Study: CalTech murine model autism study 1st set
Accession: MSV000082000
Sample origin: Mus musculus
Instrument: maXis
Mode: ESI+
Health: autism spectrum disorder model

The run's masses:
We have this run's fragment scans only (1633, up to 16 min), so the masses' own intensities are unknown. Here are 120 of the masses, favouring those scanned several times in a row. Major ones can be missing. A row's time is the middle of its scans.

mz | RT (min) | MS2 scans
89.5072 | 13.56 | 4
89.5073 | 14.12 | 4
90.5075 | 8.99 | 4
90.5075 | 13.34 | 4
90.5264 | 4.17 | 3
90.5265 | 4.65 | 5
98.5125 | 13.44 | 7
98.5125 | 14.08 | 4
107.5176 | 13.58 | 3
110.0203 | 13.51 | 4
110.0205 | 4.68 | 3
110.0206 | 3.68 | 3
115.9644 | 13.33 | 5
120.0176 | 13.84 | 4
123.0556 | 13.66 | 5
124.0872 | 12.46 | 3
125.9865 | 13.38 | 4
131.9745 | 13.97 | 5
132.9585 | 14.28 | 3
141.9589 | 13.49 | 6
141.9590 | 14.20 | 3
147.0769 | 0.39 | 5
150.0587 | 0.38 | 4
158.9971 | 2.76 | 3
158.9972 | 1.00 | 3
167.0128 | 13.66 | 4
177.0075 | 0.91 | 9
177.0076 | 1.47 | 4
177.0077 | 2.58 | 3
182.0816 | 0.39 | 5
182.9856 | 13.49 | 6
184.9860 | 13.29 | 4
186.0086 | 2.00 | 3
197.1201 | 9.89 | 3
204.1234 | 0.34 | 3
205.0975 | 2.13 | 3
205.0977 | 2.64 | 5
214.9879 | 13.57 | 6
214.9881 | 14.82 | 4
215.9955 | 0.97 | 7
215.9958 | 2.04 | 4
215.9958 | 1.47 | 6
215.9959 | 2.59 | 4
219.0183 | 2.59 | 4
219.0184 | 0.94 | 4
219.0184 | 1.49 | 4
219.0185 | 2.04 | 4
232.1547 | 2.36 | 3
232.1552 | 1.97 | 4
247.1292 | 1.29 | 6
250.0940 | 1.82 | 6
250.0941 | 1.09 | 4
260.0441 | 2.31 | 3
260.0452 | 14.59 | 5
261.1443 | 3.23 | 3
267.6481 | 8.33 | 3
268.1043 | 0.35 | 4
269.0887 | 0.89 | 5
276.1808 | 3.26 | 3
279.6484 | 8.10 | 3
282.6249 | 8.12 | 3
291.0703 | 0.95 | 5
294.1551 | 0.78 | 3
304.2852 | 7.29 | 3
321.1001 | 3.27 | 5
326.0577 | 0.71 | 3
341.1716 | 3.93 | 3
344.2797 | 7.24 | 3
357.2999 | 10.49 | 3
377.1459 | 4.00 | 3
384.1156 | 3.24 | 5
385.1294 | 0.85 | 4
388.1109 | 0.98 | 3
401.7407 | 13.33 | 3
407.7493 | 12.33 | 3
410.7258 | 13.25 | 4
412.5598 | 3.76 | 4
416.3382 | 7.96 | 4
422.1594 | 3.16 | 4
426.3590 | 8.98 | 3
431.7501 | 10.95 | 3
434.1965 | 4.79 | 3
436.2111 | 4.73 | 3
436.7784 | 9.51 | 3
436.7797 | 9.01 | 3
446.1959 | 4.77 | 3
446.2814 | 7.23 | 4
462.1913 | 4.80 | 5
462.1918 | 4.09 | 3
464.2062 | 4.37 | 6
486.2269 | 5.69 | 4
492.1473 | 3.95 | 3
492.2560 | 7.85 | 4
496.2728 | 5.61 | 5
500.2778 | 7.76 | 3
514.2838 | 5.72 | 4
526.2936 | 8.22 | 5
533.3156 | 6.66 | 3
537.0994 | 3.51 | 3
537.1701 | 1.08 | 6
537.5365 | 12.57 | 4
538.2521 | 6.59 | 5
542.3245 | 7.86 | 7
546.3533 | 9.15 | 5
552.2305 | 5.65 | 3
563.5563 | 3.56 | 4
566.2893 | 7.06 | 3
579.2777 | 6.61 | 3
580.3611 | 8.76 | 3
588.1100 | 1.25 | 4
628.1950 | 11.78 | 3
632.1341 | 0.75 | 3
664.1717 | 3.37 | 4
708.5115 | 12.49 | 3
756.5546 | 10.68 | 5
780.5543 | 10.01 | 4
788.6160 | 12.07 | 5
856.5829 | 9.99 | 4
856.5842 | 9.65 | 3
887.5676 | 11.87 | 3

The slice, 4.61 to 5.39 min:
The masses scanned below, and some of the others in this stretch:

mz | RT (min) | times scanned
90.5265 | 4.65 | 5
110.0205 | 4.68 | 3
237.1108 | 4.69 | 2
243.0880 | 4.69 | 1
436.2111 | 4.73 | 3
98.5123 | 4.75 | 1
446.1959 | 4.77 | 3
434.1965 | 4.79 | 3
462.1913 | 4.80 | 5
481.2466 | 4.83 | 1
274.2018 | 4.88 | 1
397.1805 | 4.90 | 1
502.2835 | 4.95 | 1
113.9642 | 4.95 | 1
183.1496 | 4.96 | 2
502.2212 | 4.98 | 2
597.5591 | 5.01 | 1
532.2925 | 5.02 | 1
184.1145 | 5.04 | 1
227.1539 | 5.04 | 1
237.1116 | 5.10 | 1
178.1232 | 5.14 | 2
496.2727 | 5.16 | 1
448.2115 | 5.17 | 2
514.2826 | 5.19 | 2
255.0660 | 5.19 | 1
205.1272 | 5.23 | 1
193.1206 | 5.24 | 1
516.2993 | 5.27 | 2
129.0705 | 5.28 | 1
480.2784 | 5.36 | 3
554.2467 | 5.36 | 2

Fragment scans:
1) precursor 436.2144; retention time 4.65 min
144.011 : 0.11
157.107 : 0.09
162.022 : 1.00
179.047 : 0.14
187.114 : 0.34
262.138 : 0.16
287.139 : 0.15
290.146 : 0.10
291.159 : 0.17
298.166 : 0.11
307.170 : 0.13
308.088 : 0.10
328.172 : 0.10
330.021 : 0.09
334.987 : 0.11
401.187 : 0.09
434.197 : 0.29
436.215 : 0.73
Neutral losses: C5H7NO3 to 307.170.

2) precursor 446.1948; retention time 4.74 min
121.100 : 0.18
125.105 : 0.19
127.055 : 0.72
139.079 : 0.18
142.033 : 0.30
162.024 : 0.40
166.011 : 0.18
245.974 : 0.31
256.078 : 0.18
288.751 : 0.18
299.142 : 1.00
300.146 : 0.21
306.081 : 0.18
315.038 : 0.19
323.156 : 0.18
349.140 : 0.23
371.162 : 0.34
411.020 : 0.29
Neutral losses: C2H5NO2 to 371.162. Fragments with one fitting formula: 127.055 C10H7+.

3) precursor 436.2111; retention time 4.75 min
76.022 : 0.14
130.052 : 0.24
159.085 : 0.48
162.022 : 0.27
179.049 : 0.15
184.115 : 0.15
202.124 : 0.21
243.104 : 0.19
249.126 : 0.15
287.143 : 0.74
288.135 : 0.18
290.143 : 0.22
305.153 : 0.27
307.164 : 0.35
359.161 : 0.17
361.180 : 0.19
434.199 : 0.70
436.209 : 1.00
Best ion formula, uncertain: C18H34N3O7S+. A better scan would help confirm this.
Assigned peaks: 76.022 C2H6NS+ | 130.052 C8H6N2+• | 162.022 C5H8NO3S+ | 184.115 C10H18NS+ | 202.124 C10H20NOS+ | 243.104 C12H19O3S+ | 249.126 C10H21N2O3S+ | 287.143 C13H23N2O3S+ | 288.135 C12H22N3O3S+ | 290.143 C13H24NO4S+ | 305.153 C13H25N2O4S+ | 307.164 C16H23N2O4+ | 359.161 C16H27N2O5S+ (loss of C2H7NO2) | 361.180 C16H29N2O5S+ (loss of C2H5NO2) | 436.209 C18H34N3O7S+ precursor
Chance of each structure for C18H33N3O7S [M+H]+: CCC(O)CCCCCSCC(NC(=O)CCC(N)C(=O)O)C(=O)NCC(=O)O (in silico) (5%) | NC(CCC(=O)NC(CSCCCCCCCCO)C(=O)NCC(=O)O)C(=O)O (in silico) (4%) | Glutamyl-S-(C8H17O)-cysteinylglycine, CCCCCCCC(O)SCC(NC(=O)CCC(N)C(=O)O)C(=O)NCC(=O)O (3%) | none of these (88%)

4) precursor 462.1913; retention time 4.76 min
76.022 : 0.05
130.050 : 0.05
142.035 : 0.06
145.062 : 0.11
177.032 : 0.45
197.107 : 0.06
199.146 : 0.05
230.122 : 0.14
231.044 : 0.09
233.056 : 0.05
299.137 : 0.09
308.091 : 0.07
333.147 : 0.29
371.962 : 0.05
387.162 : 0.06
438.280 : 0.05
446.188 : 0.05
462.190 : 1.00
Best ion formula, uncertain: C19H32N3O8S+. A better scan would help confirm this.
Assigned peaks: 76.022 C2H6NS+ | 130.050 C5H8NO3+ | 142.035 C2H8NO6+ | 145.062 C8H7N3+• | 197.107 C13H13N2+ | 199.146 C15H19+ | 233.056 C11H9N2O4+ | 299.137 C17H19N2O3+ | 308.091 C10H18N3O6S+ | 333.147 C14H25N2O5S+ | 387.162 C16H25N3O8+• | 462.190 C19H32N3O8S+ precursor

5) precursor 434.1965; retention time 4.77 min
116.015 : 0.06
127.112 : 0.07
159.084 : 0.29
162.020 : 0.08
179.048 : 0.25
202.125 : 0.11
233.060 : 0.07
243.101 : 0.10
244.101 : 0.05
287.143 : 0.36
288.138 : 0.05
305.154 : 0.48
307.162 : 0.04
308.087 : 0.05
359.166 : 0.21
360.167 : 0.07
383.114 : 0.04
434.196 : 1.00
C18H32N3O7S+; most likely C18H31N3O7S as [M+H]+. No structure assigned.
Assigned peaks: 116.015 C4H6NOS+ | 127.112 C8H15O+ | 159.084 C8H15OS+ | 202.125 C10H20NOS+ | 244.101 C11H18NO3S+ | 359.166 C15H25N3O7+• | 434.196 C18H32N3O7S+ precursor
Chance of each structure for C18H31N3O7S [M+H]+: CCCCCC(=O)CCSCC(NC(=O)CCC(N)C(=O)O)C(=O)NCC(=O)O (in silico) (19%) | none of these (81%)

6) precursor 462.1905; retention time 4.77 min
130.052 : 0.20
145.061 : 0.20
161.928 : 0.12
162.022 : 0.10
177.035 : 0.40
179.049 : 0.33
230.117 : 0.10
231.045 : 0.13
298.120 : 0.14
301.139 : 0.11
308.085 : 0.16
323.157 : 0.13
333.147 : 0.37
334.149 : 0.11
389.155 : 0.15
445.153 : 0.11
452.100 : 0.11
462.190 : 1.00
Best ion formula, uncertain: C19H32N3O8S+.
Assigned peaks: 130.052 C8H6N2+• | 145.061 C5H9N2O3+ | 162.022 C5H8NO3S+ | 177.035 C8H7N3S+• | 230.117 C14H16NO2+ | 298.120 C13H20N3O3S+ | 333.147 C14H25N2O5S+ | 462.190 C19H32N3O8S+ precursor

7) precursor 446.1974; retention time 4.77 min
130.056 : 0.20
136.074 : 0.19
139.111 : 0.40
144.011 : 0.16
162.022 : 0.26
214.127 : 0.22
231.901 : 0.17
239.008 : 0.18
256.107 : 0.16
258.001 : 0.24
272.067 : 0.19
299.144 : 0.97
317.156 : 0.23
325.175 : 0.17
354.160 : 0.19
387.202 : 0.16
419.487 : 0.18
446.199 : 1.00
Neutral losses: C5H7NO3 to 317.156.

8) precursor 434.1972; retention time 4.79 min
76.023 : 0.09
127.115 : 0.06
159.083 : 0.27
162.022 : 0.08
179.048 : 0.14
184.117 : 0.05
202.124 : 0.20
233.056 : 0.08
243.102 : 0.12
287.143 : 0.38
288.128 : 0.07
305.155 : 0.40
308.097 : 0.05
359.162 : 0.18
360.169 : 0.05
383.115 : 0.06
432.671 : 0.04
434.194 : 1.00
C18H32N3O7S+; most likely C18H31N3O7S as [M+H]+. No structure assigned.
Assigned peaks: 159.083 C8H15OS+ | 162.022 C5H8NO3S+ | 202.124 C10H20NOS+ | 233.056 C11H9N2O4+ | 288.128 C16H20N2OS+• | 359.162 C16H27N2O5S+ (loss of C2H5NO2) | 360.169 C16H28N2O5S+• | 434.194 C18H32N3O7S+ precursor
Chance of each structure for C18H31N3O7S [M+H]+: CCCCCC(=O)CCSCC(NC(=O)CCC(N)C(=O)O)C(=O)NCC(=O)O (in silico) (19%) | none of these (81%)

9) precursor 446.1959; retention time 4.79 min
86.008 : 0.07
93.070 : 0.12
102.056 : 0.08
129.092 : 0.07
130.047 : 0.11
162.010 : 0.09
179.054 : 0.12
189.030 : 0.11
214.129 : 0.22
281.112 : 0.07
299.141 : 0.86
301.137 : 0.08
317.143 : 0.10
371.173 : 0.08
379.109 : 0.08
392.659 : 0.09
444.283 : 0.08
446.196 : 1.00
Fragments with one fitting formula: 102.056 C4H8NO2+, 93.070 C7H9+.

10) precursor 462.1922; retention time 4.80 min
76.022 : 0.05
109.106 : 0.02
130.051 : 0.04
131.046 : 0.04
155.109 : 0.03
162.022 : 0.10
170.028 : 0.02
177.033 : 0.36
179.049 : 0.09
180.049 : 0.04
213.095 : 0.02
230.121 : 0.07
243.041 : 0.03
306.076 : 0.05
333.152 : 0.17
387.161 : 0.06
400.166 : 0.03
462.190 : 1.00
C19H32N3O8S+; most likely C19H31N3O8S as [M+H]+. No structure assigned. A better scan would help confirm this.
Assigned peaks: 76.022 C2H6NS+ | 130.051 C8H6N2+• | 131.046 C4H7N2O3+ | 162.022 C5H8NO3S+ | 170.028 C3H8NO7+ | 180.049 C5H10NO6+ | 213.095 C7H17O7+ | 230.121 C11H20NO2S+ | 333.152 C15H25O8+ | 387.161 C16H25N3O8+• | 462.190 C19H32N3O8S+ precursor

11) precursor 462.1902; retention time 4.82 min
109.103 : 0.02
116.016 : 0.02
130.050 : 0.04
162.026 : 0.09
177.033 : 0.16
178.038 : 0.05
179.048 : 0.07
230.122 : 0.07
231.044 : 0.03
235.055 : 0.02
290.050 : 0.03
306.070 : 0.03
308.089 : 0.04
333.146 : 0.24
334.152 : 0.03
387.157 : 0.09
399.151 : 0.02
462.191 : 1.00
C19H32N3O8S+; most likely C19H31N3O8S as [M+H]+. No structure assigned. A better scan would help confirm this.
Assigned peaks: 116.016 C4H6NOS+ | 130.050 C5H8NO3+ | 308.089 C10H18N3O6S+ | 333.146 C14H25N2O5S+ | 387.157 C17H27N2O6S+ (loss of C2H5NO2) | 462.191 C19H32N3O8S+ precursor

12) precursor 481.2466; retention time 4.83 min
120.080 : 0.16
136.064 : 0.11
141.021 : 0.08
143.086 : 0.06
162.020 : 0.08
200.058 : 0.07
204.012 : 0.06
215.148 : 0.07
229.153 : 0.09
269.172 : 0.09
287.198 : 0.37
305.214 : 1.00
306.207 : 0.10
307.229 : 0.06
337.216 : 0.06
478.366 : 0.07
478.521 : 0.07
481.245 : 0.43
Neutral losses: C6H8O6 to 305.214. Fragments with one fitting formula: 143.086 C11H11+, 120.080 C8H10N+. Often a marker: 120.080 (phenylalanine immonium); isomers are possible.

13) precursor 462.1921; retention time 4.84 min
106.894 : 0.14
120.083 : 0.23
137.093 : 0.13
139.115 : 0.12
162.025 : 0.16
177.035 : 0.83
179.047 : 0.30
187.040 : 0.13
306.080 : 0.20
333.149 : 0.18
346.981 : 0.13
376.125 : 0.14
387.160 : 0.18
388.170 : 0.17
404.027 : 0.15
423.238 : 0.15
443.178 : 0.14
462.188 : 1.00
Neutral losses: C2H5NO2 to 387.160, C5H7NO3 to 333.149.

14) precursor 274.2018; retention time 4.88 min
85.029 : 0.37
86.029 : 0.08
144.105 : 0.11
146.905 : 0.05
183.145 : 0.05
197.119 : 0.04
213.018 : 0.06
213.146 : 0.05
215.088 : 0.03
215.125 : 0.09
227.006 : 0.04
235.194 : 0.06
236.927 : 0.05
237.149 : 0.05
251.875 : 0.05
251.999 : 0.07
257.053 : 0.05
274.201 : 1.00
Best ion formula, uncertain: C14H28NO4+.

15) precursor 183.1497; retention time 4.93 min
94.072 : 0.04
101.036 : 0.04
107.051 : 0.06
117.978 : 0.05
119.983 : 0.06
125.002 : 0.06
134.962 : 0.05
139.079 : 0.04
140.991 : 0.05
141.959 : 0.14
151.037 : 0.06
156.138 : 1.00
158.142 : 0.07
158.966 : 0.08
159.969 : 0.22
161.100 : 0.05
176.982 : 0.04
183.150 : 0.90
C10H19N2O+; most likely C10H18N2O as [M+H]+. No structure assigned. A better scan would help confirm this.
Assigned peaks: 156.138 C9H18NO+ (loss of HCN) | 183.150 C10H19N2O+ precursor

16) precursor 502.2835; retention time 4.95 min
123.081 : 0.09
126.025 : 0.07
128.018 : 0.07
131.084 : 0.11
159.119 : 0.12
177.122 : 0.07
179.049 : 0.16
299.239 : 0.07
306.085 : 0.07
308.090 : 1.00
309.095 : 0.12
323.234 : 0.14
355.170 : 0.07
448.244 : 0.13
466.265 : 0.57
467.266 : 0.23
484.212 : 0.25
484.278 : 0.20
Best ion formula, uncertain: C25H44NO7S+.
Assigned peaks: 123.081 C8H11O+ | 128.018 CH6NO6+ | 131.084 C10H11+ | 159.119 C9H19S+ | 179.049 C13H7O+ | 299.239 C18H35OS+ | 323.234 C23H31O+ | 355.170 C22H27O2S+
Chance of each structure for C25H43NO7S [M+H]+: CC(CC(=O)NCCS(=O)(=O)O)C1CCC2C3C(O)CC4CC(O)CCC4(C)C3CC(O)C12C (6%) | CC(CCC(=O)NCS(=O)(=O)O)C1CCC2C3C(O)CC4CC(O)CCC4(C)C3CC(O)C12C (4%) | CC12CCC(O)CC1CC(O)C1C2CC(O)C2(C)C(CCCC(=O)NCCS(=O)(=O)O)CCC12 (4%) | none of these (86%)

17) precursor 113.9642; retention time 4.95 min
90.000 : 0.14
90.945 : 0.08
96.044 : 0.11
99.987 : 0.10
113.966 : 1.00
Likely iron adduct ion: FeC2H4NO+. A better scan would help confirm this.

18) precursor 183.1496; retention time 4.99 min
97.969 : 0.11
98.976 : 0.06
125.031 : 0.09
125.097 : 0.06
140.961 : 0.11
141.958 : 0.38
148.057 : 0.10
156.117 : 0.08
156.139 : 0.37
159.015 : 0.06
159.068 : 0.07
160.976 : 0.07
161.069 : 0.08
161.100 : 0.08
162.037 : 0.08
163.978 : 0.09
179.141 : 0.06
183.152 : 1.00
Neutral losses: HCN to 156.139. Fragments with one fitting formula: 156.139 C9H18NO+.

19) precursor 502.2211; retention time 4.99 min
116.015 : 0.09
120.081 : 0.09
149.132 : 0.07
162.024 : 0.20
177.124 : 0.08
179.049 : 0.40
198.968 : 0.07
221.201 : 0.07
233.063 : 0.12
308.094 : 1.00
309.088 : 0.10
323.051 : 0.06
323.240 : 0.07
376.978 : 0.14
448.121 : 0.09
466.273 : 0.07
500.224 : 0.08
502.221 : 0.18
Best ion formula, uncertain: C22H36N3O8S+. Likely class: Carboxylic acids and derivatives.
Assigned peaks: 116.015 C4H6NOS+ | 120.081 C8H10N+ | 149.132 C11H17+ | 162.024 C8H6N2S+• | 177.124 C7H17N2O3+ | 221.201 C14H25N2+ | 233.063 C13H13O2S+ | 308.094 C15H18NO4S+ | 309.088 C14H17N2O4S+ | 323.051 C10H15N2O8S+ | 502.221 C22H36N3O8S+ precursor

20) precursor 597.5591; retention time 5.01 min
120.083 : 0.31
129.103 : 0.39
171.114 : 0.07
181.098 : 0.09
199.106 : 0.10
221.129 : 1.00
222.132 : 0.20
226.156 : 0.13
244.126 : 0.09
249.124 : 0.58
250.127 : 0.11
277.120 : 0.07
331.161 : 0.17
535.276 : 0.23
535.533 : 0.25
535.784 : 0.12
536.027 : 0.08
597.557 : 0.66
Fragments with one fitting formula: 129.103 C6H13N2O+.

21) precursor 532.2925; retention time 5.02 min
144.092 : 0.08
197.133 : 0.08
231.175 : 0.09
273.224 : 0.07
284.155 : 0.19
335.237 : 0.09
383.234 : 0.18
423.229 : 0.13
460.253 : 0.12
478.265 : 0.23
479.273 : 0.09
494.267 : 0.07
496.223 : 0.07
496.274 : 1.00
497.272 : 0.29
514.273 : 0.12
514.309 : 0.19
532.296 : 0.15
Best ion formula, uncertain: C26H46NO8S+. A better scan would help confirm this.
Assigned peaks: 197.133 C15H17+ | 231.175 C16H23O+ | 273.224 C16H33OS+ | 284.155 C22H20+• | 460.253 C26H38NO4S+ | 496.274 C26H42NO6S+ (loss of 2 H2O) | 532.296 C26H46NO8S+ precursor
Chance of each structure for C26H45NO8S [M+H]+: CC(CCC(=O)NCCS(=O)(=O)O)C1CCC2(O)C3C(O)CC4CC(O)CC(O)C4(C)C3CCC12C (7%) | CCC12CCC(O)CC1C(O)C(O)C1C3CCC(C(C)CCC(=O)NCCS(=O)(=O)O)C3C(O)CC12 (3%) | CC(CC(O)C(=O)NCCS(=O)(=O)O)C1CC(O)C2C3C(O)CC4CC(O)CCC4(C)C3CCC12C (3%) | none of these (87%)

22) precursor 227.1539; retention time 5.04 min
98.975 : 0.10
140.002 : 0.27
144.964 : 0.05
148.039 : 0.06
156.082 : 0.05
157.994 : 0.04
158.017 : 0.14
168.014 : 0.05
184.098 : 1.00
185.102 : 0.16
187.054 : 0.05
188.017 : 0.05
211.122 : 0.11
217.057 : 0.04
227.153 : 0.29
Tentatively N-Isopropyl-N-phenyl-p-phenylenediamine, CC(C)Nc1ccc(Nc2ccccc2)cc1 (C15H18N2, [M+H]+). A better scan would help confirm this.
Assigned peaks: 184.098 C12H12N2+• | 211.122 C14H15N2+ (loss of CH4) | 227.153 C15H19N2+ precursor
Chance of each structure for C15H18N2 [M+H]+: N-Isopropyl-N-phenyl-p-phenylenediamine, CC(C)Nc1ccc(Nc2ccccc2)cc1 (54%) | 4-N-phenyl-4-N-propan-2-ylbenzene-1,4-diamine, CC(C)N(c1ccccc1)c1ccc(N)cc1 (7%) | none of these (39%)

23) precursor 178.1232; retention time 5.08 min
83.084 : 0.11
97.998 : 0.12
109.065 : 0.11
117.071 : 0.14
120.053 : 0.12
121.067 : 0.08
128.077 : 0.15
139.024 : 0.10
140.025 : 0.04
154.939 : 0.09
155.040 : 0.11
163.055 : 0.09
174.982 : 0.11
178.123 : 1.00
Best ion formula, uncertain: C11H16NO+. A better scan would help confirm this.

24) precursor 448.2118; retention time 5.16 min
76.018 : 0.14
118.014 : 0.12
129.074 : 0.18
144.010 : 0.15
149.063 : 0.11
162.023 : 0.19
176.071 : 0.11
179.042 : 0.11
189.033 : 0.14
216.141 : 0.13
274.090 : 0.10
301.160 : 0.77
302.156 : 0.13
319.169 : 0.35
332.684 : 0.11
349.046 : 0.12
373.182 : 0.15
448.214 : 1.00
Neutral losses: C5H7NO3 to 319.169.

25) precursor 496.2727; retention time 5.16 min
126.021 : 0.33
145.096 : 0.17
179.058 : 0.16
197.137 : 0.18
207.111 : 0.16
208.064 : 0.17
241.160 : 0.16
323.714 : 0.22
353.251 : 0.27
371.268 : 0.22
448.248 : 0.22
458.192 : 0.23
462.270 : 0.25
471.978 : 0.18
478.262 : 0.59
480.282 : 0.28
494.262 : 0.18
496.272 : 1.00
Best ion formula, uncertain: C26H42NO6S+.

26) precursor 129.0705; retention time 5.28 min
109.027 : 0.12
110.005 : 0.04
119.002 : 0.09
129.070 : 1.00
Best ion formula, uncertain: C10H9+. May be an in-source fragment.

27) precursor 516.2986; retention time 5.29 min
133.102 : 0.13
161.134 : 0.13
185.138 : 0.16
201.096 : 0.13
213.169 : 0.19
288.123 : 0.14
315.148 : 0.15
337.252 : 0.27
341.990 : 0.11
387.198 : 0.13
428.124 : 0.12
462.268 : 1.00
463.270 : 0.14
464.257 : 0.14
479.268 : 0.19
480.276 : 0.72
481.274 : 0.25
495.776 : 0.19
C26H46NO7S+; most likely C26H45NO7S as [M+H]+. No structure assigned.
Assigned peaks: 315.148 C12H27O7S+ | 337.252 C24H33O+ | 387.198 C23H31O3S+ | 462.268 C26H40NO4S+ (loss of 3 H2O) | 464.257 C26H40O5S+• | 479.268 C26H41NO5S+• | 480.276 C26H42NO5S+ (loss of 2 H2O)
Chance of each structure for C26H45NO7S [M+H]+: taurohyocholic acid, CC(CCC(=O)NCCS(=O)(=O)O)C1CCC2C3C(O)C(O)C4CC(O)CCC4(C)C3CCC12C (7%) | CC(CCC(=O)NCCS(=O)(=O)O)C1CCC2C3(O)CCC4CC(O)CCC4(C)C3CC(O)C12C (6%) | none of these (87%)

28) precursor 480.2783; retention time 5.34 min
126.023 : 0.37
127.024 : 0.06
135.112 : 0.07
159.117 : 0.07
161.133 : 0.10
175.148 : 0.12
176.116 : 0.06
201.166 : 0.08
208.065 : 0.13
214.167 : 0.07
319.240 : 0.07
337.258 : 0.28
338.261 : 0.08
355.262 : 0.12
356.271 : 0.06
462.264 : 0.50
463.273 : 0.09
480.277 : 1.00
Ion formula C26H42NO5S+; adduct and structure open.
Assigned peaks: 159.117 C12H15+ | 161.133 C12H17+ | 175.148 C13H19+ | 201.166 C12H25S+ | 319.240 C24H31+ | 337.258 C20H35NO3+• | 355.262 C24H35O2+ | 462.264 C26H40NO4S+ (loss of H2O) | 463.273 C26H41NO4S+• | 480.277 C26H42NO5S+ precursor

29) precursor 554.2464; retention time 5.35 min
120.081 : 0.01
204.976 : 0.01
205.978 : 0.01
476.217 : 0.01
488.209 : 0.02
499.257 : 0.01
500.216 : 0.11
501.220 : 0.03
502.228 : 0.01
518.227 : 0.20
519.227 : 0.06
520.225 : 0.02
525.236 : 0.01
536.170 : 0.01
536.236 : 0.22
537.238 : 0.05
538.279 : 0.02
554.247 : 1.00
Neutral losses: H2O to 536.236, 2 H2O to 518.227, 3 H2O to 500.216.

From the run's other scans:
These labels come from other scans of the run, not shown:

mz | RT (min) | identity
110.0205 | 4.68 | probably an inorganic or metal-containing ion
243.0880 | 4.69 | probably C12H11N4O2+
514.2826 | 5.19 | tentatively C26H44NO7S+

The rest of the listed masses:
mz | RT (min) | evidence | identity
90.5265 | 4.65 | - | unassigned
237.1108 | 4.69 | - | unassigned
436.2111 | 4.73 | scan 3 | tentatively C18H34N3O7S+
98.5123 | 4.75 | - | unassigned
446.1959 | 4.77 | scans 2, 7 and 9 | unassigned
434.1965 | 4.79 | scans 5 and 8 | probably C18H31N3O7S [M+H]+
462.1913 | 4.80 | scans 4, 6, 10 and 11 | probably C19H31N3O8S [M+H]+
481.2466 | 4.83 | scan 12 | unassigned
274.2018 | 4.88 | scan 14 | tentatively C14H28NO4+
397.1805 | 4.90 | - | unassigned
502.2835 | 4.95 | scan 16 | tentatively C25H44NO7S+
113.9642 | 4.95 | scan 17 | probably an iron adduct ion
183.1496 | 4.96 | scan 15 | probably C10H18N2O [M+H]+
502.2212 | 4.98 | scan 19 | tentatively C22H36N3O8S+
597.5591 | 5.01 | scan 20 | unassigned
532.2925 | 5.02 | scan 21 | tentatively C26H46NO8S+
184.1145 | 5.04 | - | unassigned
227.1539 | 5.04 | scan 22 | tentatively N-Isopropyl-N-phenyl-p-phenylenediamine, C15H18N2 [M+H]+, usually a lab contaminant
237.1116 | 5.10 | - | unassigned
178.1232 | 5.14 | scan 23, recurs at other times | tentatively C11H16NO+ (perhaps background, or a peak's tail)
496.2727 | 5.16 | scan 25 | tentatively C26H42NO6S+
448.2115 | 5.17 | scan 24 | unassigned
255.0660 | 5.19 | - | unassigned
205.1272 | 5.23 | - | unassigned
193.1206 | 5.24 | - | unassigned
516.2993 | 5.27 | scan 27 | probably C26H45NO7S [M+H]+
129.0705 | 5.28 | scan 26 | tentatively C10H9+
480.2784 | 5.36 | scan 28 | C26H42NO5S+
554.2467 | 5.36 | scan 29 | unassigned